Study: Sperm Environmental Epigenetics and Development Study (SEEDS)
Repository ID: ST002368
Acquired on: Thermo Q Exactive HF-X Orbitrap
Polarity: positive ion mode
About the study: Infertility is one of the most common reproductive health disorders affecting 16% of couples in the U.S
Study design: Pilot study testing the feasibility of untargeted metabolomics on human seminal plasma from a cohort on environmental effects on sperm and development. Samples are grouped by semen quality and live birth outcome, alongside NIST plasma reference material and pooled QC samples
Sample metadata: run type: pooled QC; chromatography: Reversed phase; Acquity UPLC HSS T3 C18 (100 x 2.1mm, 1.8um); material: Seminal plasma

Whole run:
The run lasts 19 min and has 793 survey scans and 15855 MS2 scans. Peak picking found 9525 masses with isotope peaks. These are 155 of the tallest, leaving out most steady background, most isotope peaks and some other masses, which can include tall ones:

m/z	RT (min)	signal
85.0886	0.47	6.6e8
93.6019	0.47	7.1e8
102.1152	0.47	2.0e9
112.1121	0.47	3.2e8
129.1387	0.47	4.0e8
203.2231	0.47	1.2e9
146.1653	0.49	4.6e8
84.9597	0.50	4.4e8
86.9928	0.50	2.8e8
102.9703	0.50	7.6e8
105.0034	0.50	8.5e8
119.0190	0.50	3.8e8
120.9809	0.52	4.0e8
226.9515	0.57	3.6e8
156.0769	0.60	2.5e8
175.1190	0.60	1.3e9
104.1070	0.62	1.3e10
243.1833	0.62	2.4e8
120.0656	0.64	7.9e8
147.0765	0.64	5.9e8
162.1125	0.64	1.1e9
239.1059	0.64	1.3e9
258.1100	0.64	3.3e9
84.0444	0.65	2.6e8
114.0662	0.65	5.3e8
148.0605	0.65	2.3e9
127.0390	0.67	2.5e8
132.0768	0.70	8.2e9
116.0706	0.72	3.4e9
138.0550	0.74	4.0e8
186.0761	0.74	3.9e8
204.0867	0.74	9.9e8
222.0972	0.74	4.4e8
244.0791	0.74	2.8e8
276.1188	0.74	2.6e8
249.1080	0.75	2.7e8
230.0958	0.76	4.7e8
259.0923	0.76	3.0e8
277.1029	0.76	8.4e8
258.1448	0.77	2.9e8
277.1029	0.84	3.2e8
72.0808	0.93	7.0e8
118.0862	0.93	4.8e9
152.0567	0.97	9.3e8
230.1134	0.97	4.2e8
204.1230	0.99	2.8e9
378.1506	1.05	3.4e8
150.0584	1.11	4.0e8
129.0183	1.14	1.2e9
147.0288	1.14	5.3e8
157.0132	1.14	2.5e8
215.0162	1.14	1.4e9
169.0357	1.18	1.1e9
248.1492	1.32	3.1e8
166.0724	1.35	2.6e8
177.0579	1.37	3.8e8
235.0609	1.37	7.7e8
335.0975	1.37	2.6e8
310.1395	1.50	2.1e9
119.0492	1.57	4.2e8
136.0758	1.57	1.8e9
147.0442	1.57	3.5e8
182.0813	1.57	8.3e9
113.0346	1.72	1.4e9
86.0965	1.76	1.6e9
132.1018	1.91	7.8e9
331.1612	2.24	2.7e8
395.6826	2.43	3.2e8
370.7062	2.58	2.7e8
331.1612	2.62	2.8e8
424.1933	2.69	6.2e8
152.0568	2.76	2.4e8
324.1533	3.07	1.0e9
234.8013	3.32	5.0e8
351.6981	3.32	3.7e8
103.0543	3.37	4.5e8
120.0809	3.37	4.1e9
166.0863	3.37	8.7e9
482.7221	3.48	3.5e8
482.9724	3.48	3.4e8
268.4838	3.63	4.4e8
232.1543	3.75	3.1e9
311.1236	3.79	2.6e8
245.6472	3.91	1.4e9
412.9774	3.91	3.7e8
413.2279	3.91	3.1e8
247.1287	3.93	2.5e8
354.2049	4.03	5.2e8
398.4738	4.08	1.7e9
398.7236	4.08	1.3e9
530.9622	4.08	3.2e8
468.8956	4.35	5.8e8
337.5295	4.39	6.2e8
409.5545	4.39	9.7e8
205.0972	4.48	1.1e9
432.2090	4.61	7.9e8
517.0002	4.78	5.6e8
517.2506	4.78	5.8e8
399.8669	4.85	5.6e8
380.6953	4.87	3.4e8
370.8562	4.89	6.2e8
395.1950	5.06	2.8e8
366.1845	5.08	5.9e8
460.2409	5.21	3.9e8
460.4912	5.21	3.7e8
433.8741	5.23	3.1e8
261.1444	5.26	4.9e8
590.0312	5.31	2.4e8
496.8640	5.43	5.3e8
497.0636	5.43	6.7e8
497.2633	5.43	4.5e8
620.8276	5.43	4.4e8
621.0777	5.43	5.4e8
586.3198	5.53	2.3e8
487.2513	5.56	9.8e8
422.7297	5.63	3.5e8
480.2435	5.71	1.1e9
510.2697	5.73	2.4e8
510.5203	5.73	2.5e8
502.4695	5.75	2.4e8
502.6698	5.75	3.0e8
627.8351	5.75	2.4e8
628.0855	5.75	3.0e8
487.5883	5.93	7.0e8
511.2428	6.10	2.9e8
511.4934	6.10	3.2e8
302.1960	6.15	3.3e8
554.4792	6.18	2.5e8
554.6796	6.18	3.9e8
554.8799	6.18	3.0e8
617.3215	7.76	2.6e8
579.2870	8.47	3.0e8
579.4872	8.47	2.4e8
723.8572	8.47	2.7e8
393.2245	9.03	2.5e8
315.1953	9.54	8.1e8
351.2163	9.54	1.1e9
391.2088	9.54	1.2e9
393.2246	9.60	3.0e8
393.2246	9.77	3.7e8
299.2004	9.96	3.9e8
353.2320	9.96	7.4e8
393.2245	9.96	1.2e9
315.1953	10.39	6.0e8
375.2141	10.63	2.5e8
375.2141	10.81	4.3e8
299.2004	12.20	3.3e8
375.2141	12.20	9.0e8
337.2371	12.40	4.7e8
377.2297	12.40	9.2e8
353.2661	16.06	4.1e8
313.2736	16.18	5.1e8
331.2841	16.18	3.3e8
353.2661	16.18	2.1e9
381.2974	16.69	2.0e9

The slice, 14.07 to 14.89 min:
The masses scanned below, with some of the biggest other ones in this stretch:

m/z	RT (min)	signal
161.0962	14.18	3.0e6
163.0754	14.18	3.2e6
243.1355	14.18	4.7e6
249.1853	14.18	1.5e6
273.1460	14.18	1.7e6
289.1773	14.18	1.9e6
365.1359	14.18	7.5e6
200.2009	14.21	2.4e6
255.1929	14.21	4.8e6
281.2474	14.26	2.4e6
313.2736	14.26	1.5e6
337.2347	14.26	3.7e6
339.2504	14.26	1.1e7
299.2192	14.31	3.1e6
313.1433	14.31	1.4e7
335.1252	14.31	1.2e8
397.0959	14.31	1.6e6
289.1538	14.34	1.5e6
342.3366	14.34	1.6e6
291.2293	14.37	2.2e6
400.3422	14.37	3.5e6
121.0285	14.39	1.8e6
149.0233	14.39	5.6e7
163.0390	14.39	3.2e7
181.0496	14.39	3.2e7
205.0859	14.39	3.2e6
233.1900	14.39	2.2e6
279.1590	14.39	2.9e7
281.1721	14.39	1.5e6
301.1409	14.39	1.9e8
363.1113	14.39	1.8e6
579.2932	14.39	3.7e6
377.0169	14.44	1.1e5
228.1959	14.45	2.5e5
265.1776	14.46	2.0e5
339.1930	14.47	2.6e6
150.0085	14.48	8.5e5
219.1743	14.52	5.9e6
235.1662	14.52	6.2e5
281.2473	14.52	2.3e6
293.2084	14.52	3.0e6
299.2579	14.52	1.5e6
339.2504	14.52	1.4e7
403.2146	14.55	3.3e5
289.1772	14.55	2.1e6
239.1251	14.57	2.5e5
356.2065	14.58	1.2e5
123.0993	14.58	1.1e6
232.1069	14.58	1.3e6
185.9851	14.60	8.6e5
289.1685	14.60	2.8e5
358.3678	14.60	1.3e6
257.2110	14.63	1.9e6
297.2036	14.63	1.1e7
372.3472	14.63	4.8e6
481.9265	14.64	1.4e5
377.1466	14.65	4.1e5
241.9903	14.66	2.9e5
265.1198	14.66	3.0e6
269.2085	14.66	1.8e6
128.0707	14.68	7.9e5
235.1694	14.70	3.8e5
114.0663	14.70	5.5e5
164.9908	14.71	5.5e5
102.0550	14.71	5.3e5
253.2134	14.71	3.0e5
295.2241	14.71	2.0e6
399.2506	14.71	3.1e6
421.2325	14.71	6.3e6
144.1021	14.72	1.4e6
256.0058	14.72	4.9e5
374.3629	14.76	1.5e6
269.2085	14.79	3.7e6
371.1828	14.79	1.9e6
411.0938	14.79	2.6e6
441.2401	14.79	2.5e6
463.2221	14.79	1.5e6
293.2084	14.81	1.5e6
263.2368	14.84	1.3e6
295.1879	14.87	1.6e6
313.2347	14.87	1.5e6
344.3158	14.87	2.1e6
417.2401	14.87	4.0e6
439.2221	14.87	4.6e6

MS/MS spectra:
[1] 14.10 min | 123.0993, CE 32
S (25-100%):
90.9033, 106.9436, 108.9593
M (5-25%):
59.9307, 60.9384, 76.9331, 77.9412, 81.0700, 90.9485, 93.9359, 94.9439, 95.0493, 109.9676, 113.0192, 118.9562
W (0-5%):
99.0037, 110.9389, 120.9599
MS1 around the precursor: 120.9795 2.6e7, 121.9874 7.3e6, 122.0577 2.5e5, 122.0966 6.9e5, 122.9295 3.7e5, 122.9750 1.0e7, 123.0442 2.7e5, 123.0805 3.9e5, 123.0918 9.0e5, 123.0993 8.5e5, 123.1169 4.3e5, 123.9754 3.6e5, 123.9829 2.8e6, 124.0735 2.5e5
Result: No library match. No confident formula. The spectrum may be mixed.

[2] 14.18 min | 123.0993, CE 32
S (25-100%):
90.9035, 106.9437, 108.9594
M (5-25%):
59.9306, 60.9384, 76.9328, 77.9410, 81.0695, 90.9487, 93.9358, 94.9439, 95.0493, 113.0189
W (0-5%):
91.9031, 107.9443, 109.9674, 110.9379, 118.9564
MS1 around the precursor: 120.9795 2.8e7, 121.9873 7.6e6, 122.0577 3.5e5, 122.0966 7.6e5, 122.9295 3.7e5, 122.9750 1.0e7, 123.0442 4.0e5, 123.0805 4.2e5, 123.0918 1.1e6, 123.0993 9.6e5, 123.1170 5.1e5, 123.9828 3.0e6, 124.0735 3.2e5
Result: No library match. No confident formula. The spectrum may be mixed.

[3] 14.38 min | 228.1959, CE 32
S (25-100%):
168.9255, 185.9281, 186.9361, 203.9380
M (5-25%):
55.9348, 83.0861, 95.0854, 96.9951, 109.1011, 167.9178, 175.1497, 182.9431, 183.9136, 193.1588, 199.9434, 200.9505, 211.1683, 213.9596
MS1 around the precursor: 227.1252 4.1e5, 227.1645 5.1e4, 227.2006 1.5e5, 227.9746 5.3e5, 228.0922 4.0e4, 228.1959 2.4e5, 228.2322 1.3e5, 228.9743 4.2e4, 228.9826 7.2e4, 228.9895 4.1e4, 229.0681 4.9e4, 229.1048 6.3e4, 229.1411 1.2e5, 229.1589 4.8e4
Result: Ion formula probably C13H26NO2+. This spectrum alone may not be enough to confirm it. Some main peaks are unassigned, so the spectrum may be mixed. The spectrum may be mixed.

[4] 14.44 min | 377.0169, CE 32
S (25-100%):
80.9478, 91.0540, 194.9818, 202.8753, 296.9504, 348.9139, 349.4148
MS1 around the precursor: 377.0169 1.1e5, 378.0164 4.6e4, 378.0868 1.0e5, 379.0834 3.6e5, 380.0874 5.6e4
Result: Likely inorganic or metal-containing ion. Confidence 0.65.

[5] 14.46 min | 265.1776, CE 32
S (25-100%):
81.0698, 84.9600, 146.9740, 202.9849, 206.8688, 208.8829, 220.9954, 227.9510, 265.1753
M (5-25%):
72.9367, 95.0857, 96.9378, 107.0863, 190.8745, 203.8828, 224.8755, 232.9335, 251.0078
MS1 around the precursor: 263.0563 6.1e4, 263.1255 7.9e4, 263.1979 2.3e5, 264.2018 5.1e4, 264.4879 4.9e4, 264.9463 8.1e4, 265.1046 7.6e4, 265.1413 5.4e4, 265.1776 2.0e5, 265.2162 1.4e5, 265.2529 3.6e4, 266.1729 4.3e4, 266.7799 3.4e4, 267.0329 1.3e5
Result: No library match. No confident formula. Small ions: 95.0857 C7H11+, 81.0698 C6H9+. The spectrum may be mixed.

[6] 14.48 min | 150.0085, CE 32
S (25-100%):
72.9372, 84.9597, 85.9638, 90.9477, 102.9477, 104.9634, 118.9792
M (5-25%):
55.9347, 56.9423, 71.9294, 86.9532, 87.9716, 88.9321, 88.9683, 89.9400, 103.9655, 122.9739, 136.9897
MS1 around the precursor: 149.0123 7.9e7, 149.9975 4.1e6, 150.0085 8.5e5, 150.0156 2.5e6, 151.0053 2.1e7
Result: Likely inorganic or metal-containing ion. Confidence 0.80. The spectrum may be mixed.

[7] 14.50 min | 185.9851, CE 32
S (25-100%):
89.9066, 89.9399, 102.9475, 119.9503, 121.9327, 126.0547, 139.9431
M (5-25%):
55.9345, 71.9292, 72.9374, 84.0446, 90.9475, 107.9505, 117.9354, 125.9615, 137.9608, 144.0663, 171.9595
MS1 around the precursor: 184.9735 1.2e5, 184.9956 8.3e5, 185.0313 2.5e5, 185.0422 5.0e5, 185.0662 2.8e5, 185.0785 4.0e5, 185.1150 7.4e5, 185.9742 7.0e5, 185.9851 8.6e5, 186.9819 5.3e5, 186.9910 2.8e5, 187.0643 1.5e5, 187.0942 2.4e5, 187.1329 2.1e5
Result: Likely inorganic or metal-containing ion. Confidence 0.80. The spectrum may be mixed.

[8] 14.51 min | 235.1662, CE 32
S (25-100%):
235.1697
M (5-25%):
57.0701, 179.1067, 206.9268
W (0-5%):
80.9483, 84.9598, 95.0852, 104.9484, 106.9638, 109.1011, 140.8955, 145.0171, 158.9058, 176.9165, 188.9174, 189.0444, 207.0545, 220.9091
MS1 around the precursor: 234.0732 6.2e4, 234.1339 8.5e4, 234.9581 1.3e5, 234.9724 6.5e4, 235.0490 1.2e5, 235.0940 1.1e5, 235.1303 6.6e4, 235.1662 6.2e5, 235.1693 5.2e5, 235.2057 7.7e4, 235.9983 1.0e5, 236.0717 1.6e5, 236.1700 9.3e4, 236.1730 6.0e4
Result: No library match. No confident formula. Small ions: 109.1011 C8H13+, 95.0852 C7H11+, 57.0701 C4H9+. The spectrum may be mixed.

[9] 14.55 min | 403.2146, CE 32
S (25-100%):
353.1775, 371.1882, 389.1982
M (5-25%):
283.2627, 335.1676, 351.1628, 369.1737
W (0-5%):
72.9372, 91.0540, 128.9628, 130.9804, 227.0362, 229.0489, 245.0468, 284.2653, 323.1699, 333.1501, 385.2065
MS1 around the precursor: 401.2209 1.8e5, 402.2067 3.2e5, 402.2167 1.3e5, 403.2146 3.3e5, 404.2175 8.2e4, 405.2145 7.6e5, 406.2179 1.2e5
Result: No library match. Formula candidates: C21H28FN4O3+, score 0.40; C20H35O6S+, score 0.26; C22H32N2O3P+, score 0.21. Neutral losses: CH4O to 371.1882.

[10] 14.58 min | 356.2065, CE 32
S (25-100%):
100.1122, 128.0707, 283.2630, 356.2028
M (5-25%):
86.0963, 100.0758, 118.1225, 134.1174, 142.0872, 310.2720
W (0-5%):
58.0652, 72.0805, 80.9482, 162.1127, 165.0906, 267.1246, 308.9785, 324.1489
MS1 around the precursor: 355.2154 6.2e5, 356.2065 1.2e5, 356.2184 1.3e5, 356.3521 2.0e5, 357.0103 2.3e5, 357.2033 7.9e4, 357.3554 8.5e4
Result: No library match. No confident formula. Small ions: 128.0707 C6H10NO2+, 118.1225 C6H16NO+, 100.1122 C6H14N+, 100.0758 C5H10NO+, 86.0963 C5H12N+. The spectrum may be mixed.

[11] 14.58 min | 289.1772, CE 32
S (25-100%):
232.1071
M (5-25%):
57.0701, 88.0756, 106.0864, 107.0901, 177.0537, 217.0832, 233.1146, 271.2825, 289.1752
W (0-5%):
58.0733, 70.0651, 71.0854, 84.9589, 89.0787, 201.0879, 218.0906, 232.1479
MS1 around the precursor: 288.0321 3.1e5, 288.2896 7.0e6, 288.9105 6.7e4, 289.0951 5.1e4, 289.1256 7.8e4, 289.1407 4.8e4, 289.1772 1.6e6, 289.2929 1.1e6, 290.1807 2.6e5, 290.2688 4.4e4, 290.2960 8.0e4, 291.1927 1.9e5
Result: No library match. No confident formula. Small ions: 106.0864 C4H12NO2+, 88.0756 C4H10NO+, 57.0701 C4H9+.

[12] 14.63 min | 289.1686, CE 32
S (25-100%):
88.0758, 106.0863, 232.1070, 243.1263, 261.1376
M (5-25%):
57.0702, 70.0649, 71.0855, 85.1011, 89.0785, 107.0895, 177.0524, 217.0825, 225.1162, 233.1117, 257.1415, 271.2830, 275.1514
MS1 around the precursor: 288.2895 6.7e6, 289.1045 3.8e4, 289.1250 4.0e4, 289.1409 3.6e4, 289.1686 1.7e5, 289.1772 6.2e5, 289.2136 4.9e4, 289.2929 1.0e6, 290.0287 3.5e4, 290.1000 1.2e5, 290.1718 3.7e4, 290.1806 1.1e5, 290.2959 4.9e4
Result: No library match. No confident formula. Neutral losses: C2H4 to 261.1376, C2H6O to 243.1263. Small ions: 106.0863 C4H12NO2+, 88.0758 C4H10NO+, 71.0855 C5H11+, 70.0649 C4H8N+, 57.0702 C4H9+. The spectrum may be mixed.

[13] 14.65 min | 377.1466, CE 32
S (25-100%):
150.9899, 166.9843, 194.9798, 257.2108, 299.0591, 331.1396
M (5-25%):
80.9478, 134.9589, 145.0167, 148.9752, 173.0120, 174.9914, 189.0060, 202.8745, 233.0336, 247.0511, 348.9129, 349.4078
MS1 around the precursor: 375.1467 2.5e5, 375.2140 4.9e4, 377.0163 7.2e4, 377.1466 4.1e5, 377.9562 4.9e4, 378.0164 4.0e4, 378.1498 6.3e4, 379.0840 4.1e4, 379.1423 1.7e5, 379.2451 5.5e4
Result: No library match. No confident formula.

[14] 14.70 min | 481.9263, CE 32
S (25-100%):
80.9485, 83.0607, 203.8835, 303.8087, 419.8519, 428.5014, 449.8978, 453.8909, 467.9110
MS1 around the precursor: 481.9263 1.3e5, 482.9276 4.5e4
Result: Likely inorganic or metal-containing ion. Confidence 0.80.

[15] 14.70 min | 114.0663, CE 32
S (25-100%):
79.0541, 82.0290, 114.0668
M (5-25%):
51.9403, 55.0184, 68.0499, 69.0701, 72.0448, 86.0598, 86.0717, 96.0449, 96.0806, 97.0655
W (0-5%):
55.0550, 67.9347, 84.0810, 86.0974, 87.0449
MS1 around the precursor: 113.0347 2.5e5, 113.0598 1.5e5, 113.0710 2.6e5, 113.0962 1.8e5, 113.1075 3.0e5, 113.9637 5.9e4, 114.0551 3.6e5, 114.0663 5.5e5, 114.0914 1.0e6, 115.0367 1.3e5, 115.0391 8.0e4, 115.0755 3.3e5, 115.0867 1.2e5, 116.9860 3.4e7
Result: Peaks explained: 86.0717 C3H8N3+, 72.0448 C3H6NO+, 55.0184 C3H3O+. The ion is C4H8N3O+. The spectrum may be mixed.

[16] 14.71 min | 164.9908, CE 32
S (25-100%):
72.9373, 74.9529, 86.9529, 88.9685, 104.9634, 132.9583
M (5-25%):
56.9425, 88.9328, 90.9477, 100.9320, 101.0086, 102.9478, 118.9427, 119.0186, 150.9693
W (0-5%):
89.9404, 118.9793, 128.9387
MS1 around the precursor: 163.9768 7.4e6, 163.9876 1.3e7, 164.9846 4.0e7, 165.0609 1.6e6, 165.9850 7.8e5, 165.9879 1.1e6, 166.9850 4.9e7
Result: Likely inorganic or metal-containing ion. Confidence 0.65. The spectrum may be mixed.

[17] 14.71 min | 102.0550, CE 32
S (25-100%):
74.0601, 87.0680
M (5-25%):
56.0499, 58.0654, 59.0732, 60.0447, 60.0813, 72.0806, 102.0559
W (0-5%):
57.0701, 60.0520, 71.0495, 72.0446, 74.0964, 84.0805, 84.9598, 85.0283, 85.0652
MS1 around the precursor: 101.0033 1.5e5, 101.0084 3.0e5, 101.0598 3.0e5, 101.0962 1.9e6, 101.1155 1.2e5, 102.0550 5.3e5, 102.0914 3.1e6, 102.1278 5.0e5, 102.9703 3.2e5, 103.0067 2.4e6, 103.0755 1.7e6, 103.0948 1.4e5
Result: Fragments: 74.0601 C3H8NO+, 60.0447 C2H6NO+, 58.0654 C3H8N+. The ion is C4H8NO2+. May be an in-source fragment. The spectrum may be mixed.

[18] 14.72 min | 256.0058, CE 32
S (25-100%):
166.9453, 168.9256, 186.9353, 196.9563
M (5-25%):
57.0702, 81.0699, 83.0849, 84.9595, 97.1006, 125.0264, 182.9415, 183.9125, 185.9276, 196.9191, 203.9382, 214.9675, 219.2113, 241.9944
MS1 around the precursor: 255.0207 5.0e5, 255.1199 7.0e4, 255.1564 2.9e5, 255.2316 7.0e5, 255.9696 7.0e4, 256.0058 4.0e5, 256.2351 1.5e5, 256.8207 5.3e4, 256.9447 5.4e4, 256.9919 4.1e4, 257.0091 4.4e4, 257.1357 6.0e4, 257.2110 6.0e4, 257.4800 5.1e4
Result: Likely inorganic or metal-containing ion. Confidence 0.80.

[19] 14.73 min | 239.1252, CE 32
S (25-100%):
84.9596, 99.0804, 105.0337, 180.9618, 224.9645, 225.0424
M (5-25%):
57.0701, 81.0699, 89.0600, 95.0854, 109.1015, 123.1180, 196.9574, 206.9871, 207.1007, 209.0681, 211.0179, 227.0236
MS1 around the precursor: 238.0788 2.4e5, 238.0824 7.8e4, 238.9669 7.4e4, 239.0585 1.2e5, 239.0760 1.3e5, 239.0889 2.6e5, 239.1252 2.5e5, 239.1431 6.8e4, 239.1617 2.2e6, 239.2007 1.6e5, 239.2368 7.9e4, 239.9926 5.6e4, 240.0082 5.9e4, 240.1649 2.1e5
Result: Likely metal adduct ion. Confidence 0.93. The spectrum may be mixed.

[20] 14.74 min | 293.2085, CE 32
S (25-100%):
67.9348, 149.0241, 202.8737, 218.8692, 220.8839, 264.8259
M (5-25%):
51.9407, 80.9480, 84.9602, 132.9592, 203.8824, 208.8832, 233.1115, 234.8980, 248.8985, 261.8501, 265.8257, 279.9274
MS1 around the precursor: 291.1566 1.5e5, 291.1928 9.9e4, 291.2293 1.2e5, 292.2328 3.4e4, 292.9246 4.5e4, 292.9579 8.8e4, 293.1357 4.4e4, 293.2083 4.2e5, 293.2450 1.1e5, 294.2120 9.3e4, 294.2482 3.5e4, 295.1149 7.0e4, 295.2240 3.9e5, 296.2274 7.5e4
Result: Likely inorganic or metal-containing ion. Confidence 0.80.

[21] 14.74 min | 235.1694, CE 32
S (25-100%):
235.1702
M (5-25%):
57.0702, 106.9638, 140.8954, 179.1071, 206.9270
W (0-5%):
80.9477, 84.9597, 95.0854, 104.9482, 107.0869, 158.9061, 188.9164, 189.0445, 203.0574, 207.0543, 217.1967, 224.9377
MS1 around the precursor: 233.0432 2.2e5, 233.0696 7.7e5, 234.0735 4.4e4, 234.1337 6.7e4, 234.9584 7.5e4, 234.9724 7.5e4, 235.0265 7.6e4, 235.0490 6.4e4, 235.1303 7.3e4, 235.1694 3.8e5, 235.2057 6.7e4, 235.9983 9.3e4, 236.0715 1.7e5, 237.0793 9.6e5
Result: The ion is C15H23O2+. The spectrum may be mixed.

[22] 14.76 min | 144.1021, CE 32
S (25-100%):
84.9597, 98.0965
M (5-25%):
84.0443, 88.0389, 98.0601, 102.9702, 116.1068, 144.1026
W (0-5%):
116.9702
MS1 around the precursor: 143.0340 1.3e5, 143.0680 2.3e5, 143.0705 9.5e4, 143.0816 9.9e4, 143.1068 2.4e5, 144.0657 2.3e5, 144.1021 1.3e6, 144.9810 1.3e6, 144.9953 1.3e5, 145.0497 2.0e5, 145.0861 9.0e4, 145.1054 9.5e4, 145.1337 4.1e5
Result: Peaks explained: 116.1068 C6H14NO+, 98.0965 C6H12N+, 98.0601 C5H8NO+, 88.0389 C3H6NO2+, 84.0443 C4H6NO+. The ion is C7H14NO2+.

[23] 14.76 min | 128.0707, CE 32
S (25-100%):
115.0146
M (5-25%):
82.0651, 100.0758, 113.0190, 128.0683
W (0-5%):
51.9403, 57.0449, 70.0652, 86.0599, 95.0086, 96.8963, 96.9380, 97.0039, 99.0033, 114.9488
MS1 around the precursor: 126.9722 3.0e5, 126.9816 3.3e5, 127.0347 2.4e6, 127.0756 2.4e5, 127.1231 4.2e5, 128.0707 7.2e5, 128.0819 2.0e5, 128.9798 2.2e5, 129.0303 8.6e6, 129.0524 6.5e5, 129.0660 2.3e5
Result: The ion is C6H10NO2+. A better scan would help confirm this. Some main peaks are unassigned, so the spectrum may be mixed.

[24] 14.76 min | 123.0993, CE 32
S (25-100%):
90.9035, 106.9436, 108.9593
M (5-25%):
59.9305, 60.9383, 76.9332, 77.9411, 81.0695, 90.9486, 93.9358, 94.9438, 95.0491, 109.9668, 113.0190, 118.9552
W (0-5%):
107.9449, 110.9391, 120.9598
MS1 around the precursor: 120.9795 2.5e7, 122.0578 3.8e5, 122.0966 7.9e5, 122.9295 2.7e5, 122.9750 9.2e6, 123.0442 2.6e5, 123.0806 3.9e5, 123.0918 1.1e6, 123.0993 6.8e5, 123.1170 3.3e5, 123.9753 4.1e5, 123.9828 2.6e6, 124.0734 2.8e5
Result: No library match. No confident formula. The spectrum may be mixed.

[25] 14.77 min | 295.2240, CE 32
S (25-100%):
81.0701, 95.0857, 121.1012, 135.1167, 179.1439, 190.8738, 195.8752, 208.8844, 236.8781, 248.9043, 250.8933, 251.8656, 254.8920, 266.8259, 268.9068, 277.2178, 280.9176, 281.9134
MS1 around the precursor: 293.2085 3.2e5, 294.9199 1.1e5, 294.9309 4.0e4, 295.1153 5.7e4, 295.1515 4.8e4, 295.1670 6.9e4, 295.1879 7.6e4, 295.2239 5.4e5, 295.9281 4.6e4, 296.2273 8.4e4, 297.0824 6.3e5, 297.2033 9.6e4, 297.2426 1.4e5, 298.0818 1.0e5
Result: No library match. No confident formula. Small ions: 95.0857 C7H11+, 81.0701 C6H9+.

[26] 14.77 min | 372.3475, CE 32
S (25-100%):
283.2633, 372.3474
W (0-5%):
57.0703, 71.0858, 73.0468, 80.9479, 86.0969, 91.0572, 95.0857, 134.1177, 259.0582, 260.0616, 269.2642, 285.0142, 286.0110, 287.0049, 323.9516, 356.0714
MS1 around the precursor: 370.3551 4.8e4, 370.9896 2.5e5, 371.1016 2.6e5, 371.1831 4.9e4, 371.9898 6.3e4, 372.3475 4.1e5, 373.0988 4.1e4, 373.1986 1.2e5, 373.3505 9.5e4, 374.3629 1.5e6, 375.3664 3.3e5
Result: [M]+ of C22H46NO3; probably 2-hexadecanoyloxyethyl-(2-hydroxyethyl)-dimethylazanium, CCCCCCCCCCCCCCCC(=O)OCC[N+](C)(C)CCO or a near isomer. Confidence 0.71.

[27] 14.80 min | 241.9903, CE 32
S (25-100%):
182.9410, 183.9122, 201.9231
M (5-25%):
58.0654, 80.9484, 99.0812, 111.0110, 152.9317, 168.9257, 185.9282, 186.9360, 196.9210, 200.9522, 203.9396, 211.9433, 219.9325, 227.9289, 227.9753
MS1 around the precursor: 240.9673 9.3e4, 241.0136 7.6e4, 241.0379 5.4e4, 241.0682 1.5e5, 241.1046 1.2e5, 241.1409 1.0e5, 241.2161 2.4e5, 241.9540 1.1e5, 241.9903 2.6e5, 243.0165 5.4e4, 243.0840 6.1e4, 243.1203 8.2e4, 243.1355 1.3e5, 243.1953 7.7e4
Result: Likely inorganic or metal-containing ion. Confidence 0.80.

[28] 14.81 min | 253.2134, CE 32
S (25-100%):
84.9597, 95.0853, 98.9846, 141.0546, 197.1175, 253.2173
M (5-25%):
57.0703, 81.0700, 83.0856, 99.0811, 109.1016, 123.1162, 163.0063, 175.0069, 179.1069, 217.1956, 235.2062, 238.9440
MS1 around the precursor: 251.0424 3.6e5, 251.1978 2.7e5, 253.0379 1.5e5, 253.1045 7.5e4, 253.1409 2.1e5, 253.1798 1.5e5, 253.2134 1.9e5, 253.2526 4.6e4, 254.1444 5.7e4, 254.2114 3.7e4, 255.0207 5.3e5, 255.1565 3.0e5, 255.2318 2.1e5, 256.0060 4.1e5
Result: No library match. No confident formula. Small ions: 57.0703 C4H9+. The spectrum may be mixed.

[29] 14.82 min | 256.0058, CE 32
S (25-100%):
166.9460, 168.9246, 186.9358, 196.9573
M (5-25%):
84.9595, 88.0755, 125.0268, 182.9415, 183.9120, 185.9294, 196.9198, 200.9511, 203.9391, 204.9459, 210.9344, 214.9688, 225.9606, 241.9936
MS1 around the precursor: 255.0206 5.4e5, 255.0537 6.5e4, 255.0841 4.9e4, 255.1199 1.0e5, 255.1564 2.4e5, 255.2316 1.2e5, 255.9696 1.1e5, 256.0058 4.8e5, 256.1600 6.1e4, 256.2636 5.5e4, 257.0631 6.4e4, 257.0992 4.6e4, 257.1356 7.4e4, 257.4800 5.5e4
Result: Likely inorganic or metal-containing ion. Confidence 0.80.

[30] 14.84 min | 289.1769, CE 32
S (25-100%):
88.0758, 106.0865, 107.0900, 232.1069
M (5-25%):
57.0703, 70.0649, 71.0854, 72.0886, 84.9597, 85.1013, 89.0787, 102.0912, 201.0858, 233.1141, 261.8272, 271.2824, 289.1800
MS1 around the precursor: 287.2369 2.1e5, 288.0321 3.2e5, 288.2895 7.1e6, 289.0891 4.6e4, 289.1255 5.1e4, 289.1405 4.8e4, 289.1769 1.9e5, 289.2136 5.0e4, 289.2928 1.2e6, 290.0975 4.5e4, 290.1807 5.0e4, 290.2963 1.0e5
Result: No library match. No confident formula. Small ions: 106.0865 C4H12NO2+, 88.0758 C4H10NO+, 71.0854 C5H11+, 70.0649 C4H8N+, 57.0703 C4H9+. Often a marker: 70.0649 (proline immonium); isomers are possible. The spectrum may be mixed.

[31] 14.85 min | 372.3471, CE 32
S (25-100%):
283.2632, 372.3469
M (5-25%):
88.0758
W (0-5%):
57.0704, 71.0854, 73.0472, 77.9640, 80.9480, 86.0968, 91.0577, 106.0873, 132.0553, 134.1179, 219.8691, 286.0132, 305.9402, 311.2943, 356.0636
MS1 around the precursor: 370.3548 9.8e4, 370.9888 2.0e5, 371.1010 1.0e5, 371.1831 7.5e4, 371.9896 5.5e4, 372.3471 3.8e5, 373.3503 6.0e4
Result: Assigned ions: 311.2943 C20H39O2+, 283.2632 C18H35O2+, 88.0758 C4H10NO+. [M]+ of C22H46NO3; probably 2-hexadecanoyloxyethyl-(2-hydroxyethyl)-dimethylazanium, CCCCCCCCCCCCCCCC(=O)OCC[N+](C)(C)CCO or a near isomer. Confidence 0.70.

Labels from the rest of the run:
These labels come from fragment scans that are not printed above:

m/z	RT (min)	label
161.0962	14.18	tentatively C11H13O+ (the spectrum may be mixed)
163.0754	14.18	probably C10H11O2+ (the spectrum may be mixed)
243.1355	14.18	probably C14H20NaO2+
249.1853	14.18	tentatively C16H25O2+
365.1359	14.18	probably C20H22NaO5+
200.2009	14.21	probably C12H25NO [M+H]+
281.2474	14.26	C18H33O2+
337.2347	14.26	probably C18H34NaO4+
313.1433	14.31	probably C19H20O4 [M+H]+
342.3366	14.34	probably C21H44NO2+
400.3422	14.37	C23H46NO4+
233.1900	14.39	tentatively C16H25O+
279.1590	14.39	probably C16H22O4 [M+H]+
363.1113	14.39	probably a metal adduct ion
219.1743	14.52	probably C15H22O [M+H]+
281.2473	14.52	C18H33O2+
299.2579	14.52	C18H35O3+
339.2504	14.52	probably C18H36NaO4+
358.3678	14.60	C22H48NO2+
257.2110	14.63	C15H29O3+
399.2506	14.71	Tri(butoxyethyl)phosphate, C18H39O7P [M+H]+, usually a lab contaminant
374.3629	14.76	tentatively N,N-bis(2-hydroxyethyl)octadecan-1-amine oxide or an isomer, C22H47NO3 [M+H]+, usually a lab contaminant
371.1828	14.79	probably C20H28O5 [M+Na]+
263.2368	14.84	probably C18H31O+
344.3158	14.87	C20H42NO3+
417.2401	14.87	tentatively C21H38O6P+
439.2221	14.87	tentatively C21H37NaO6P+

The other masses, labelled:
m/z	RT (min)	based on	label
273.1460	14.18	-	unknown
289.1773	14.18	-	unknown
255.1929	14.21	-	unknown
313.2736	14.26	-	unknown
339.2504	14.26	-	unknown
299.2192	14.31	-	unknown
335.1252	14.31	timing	probably [M+Na]+ of the molecule that gives 313.1433 (C19H20O4)
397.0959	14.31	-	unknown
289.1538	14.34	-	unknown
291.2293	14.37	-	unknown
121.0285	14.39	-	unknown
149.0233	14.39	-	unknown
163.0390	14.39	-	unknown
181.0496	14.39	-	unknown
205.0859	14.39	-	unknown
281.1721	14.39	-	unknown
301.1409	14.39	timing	probably [M+Na]+ of the molecule that gives 279.1590 (C16H22O4)
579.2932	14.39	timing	probably [2M+Na]+ of the molecule that gives 279.1590 (C16H22O4)
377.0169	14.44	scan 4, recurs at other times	probably an inorganic or metal-containing ion (perhaps background, or a peak's tail)
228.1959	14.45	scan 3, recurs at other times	tentatively C13H26NO2+ (the spectrum may be mixed) (perhaps background, or a peak's tail)
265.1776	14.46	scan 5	unknown
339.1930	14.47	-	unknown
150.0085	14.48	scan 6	probably an inorganic or metal-containing ion
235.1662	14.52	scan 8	unknown
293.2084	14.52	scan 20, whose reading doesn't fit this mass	unknown
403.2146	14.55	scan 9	unknown
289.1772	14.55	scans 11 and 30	unknown
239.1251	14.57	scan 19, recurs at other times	probably a metal adduct ion (perhaps background, or a peak's tail)
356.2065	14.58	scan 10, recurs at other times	unknown (perhaps background, or a peak's tail)
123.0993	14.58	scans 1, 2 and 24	unknown
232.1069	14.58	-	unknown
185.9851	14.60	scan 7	probably an inorganic or metal-containing ion
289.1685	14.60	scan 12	unknown
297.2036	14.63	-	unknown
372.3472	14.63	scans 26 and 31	likely 2-hexadecanoyloxyethyl-(2-hydroxyethyl)-dimethylazanium or an isomer, C22H46NO3 [M]+
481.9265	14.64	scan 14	probably an inorganic or metal-containing ion
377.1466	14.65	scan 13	unknown
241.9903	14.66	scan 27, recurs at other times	probably an inorganic or metal-containing ion (perhaps background, or a peak's tail)
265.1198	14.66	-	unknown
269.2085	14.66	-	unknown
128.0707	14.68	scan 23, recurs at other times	probably C6H10NO2+ (the spectrum may be mixed) (perhaps background, or a peak's tail)
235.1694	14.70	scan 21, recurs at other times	probably C15H23O2+ (the spectrum may be mixed) (perhaps background, or a peak's tail)
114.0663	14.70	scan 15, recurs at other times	probably C4H8N3O+ (the spectrum may be mixed) (perhaps background, or a peak's tail)
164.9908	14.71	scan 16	probably an inorganic or metal-containing ion
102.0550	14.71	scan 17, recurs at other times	probably C4H8NO2+ (the spectrum may be mixed) (perhaps background, or a peak's tail)
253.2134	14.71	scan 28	unknown
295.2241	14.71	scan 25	unknown
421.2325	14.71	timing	probably [M+Na]+ of the molecule that gives 399.2506 (Tri(butoxyethyl)phosphate), usually a lab contaminant
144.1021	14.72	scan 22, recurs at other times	probably C7H14NO2+ (perhaps background, or a peak's tail)
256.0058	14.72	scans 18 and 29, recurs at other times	probably an inorganic or metal-containing ion (perhaps background, or a peak's tail)
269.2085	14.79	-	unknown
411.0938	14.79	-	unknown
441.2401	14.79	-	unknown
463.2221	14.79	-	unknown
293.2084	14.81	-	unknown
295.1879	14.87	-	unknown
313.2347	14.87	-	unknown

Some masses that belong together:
- At 14.31 min, 2 masses probably come from one molecule, C19H20O4: 313.1433 [M+H]+ and 335.1252 [M+Na]+.
- At 14.39 min, 3 masses probably come from one molecule, C16H22O4: 279.1590 [M+H]+, 301.1409 [M+Na]+ and 579.2932 [2M+Na]+.
- At 14.71 min, 2 masses probably come from one molecule, Tri(butoxyethyl)phosphate (C18H39O7P), usually a lab contaminant: 399.2506 [M+H]+ and 421.2325 [M+Na]+.